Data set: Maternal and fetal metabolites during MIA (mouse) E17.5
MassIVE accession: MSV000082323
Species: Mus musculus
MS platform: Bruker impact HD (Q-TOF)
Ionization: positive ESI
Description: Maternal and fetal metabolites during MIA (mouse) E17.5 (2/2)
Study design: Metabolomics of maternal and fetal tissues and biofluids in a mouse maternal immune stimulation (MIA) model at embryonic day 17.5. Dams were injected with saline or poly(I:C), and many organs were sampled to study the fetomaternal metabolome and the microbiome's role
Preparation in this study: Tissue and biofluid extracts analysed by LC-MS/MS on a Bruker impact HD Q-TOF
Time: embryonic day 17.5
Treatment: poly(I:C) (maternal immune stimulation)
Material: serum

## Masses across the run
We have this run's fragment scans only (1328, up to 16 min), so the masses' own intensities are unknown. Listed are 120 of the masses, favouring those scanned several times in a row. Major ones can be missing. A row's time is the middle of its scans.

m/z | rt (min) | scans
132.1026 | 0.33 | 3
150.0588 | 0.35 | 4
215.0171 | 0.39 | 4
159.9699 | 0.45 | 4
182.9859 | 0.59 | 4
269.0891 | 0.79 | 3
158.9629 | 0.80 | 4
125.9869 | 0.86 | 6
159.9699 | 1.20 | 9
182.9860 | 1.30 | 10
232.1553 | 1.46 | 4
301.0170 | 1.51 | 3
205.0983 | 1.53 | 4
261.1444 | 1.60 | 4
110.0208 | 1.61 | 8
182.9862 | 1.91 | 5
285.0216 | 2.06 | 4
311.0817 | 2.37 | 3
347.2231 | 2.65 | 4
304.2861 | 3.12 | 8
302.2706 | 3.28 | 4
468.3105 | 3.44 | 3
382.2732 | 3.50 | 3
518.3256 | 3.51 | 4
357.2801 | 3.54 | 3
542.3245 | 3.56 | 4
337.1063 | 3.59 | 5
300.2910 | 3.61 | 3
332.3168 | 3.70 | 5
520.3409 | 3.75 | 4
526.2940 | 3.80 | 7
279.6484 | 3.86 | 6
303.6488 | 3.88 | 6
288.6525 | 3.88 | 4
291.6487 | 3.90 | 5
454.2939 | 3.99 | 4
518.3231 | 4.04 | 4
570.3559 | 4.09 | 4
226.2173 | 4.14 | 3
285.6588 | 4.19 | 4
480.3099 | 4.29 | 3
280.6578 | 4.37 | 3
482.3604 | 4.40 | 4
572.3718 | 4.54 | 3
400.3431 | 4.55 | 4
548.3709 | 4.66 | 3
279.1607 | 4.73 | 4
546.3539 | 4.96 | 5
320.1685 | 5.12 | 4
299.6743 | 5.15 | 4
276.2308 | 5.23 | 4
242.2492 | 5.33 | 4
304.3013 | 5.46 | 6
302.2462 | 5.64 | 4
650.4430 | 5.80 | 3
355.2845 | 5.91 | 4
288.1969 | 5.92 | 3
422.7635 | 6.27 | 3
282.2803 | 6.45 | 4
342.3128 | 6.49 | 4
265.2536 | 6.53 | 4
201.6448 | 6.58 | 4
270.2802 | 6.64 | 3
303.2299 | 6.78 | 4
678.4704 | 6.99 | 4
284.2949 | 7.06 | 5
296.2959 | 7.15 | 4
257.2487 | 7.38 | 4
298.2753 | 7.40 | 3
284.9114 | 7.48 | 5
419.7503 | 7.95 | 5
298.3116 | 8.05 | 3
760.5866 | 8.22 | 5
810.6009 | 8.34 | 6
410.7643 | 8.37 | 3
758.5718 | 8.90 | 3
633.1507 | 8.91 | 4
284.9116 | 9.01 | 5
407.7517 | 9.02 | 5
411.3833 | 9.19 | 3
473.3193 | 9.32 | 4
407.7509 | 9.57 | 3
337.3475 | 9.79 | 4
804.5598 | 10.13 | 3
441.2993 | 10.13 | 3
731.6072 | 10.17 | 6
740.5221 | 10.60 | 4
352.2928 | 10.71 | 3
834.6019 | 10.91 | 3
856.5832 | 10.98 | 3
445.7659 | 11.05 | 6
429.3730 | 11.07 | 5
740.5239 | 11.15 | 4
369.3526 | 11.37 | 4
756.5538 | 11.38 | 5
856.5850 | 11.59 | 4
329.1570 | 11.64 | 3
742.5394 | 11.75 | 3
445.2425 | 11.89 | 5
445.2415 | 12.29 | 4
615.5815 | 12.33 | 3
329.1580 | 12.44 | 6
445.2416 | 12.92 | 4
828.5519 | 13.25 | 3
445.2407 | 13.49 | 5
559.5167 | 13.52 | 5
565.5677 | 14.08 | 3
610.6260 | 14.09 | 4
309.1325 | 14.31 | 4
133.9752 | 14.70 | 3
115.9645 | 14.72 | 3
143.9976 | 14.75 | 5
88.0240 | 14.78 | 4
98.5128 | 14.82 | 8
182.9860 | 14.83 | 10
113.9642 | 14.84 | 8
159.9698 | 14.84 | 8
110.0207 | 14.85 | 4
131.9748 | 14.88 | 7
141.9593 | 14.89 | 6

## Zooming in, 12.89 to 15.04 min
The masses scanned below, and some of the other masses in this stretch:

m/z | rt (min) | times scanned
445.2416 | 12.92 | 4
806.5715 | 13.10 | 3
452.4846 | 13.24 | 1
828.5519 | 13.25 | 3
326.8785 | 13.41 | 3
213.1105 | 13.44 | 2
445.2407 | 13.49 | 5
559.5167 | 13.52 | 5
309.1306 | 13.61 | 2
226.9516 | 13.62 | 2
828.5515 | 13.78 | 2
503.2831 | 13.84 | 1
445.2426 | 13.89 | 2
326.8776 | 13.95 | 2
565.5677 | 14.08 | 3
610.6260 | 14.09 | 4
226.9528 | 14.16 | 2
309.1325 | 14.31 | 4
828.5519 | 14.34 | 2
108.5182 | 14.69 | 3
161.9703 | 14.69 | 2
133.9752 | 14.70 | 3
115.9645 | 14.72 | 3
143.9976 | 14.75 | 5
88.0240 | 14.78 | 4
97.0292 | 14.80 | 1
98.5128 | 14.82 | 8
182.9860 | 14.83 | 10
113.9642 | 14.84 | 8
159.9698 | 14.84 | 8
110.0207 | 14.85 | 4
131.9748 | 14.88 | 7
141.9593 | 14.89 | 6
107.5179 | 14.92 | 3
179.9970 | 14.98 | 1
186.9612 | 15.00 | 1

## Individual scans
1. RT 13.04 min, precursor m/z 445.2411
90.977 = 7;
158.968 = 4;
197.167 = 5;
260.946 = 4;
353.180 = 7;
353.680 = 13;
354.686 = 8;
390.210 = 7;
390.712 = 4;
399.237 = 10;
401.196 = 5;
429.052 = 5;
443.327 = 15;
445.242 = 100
Neutral losses: CH2O2 to 399.237. Formula: undetermined. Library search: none.

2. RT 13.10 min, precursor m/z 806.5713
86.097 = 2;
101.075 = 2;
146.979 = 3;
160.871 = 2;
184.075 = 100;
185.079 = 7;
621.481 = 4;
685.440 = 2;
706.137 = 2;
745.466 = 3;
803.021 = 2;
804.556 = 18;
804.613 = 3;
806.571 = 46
Tentatively the lipid PC 38:6 (C46H80NO8P, [M+H]+). This scan alone may not settle the call.
Annotated peaks: 184.075 C5H15NO4P+; 806.571 precursor

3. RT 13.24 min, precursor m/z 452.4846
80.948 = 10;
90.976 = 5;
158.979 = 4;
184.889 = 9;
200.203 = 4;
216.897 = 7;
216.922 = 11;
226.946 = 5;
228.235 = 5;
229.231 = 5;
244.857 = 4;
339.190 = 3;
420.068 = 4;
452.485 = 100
Tentative composition C30H62NO+. This scan alone may not settle the call.

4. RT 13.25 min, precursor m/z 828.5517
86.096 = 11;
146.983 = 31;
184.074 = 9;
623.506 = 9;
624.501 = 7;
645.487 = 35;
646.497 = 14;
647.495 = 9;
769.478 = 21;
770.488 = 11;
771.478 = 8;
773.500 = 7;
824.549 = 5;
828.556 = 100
Composition C46H80NNaO8P+; not identified further. Likely class: Glycerophospholipids.
Annotated peaks: 86.096 C5H12N+; 146.983 C2H5NaO4P+; 769.478 C43H71NaO8P+; 828.556 precursor

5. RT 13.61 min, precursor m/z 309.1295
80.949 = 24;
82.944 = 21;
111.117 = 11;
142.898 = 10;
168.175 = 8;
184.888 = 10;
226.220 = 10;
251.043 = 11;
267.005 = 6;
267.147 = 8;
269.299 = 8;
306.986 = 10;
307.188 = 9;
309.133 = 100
Formula: undetermined. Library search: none.

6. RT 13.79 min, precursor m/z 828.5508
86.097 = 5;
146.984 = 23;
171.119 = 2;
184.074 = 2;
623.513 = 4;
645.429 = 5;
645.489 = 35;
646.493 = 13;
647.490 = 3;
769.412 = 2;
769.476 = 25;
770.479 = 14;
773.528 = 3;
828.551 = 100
Composition C46H80NNaO8P+; not identified further. Likely class: Glycerophospholipids.
Annotated peaks: 86.097 C5H12N+; 171.119 C13H15+; 769.476 C43H71NaO8P+; 770.479 C42H70NNaO8P+; 828.551 precursor

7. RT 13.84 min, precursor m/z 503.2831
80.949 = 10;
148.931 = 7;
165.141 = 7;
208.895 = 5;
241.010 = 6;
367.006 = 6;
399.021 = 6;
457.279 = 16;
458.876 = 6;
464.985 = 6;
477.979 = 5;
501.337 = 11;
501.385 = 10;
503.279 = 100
Neutral losses: CH2O2 to 457.279. Formula: undetermined. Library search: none.

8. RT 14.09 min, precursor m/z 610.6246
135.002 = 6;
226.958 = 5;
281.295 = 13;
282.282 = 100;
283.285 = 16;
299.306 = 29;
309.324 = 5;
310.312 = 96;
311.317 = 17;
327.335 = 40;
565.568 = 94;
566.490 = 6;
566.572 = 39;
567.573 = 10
Neutral losses: C2H7N to 565.568. Formula candidates: C38H80N3O2+, score 0.42. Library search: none.

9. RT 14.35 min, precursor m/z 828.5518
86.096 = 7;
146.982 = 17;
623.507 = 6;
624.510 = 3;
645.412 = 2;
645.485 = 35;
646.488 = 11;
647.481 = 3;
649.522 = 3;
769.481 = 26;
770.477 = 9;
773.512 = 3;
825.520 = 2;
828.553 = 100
Ion C46H80NNaO8P+, likely [M+Na]+ of C46H80NO8P; structure open. Likely class: Glycerophospholipids.
Annotated peaks: 86.096 C5H12N+; 146.982 C2H5NaO4P+; 769.481 C43H71NaO8P+; 770.477 C42H70NNaO8P+; 828.553 precursor

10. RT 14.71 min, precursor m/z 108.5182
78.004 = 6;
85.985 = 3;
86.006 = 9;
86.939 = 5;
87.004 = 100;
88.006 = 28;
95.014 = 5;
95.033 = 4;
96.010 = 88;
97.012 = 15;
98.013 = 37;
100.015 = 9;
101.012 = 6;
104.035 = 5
Formula: undetermined. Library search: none.

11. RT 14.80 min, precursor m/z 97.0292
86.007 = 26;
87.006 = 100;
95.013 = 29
Tentative composition C5H5O2+. This scan alone may not settle the call.

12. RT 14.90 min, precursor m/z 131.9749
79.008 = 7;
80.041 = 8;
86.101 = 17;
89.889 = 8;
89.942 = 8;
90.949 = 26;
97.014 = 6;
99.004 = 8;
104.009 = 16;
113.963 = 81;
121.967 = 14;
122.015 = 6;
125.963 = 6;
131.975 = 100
Reads as inorganic or metal-containing ion.

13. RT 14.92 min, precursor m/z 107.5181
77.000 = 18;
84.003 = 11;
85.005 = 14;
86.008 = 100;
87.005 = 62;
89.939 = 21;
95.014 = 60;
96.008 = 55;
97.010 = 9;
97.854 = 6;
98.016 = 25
Formula: undetermined. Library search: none.

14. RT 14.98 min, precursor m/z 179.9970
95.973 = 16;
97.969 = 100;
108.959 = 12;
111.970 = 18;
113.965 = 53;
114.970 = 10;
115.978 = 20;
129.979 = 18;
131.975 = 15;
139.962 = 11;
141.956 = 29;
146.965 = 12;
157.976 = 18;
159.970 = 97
Formula candidates: C4H6NO5S+, score 0.37. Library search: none.

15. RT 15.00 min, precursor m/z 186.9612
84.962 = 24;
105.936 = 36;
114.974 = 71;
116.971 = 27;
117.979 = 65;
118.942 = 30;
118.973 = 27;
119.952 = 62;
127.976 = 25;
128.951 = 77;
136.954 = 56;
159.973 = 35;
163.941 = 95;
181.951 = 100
Reads as inorganic or metal-containing ion. This scan alone may not settle the call.

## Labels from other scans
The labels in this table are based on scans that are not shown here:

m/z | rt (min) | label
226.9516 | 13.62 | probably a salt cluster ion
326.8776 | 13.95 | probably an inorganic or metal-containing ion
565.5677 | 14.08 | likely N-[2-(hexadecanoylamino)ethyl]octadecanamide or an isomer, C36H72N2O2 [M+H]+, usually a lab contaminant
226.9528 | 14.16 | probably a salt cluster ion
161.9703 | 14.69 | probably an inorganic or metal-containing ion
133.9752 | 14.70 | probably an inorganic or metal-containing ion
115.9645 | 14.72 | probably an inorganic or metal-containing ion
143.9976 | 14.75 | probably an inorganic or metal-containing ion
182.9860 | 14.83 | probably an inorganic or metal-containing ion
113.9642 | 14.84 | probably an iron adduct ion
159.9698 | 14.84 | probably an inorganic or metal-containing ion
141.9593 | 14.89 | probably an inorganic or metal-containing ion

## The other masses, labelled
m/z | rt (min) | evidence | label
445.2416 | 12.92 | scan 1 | unlabelled
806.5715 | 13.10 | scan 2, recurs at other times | tentatively PC 38:6, C46H80NO8P [M+H]+ (perhaps background, or a peak's tail)
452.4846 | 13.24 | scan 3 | tentatively C30H62NO+
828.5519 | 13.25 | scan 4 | C46H80NNaO8P+
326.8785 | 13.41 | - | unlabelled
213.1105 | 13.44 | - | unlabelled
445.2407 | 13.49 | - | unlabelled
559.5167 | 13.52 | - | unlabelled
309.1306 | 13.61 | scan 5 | unlabelled
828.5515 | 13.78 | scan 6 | C46H80NNaO8P+
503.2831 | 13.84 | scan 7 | unlabelled
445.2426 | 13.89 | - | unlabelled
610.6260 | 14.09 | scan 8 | unlabelled
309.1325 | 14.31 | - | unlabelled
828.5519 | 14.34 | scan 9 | probably C46H80NO8P [M+Na]+
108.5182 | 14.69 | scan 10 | unlabelled
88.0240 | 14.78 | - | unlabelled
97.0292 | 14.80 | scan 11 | tentatively C5H5O2+
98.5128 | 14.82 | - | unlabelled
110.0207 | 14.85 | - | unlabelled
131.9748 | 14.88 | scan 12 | probably an inorganic or metal-containing ion
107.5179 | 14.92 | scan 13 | unlabelled
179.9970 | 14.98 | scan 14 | unlabelled
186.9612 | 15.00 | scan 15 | probably an inorganic or metal-containing ion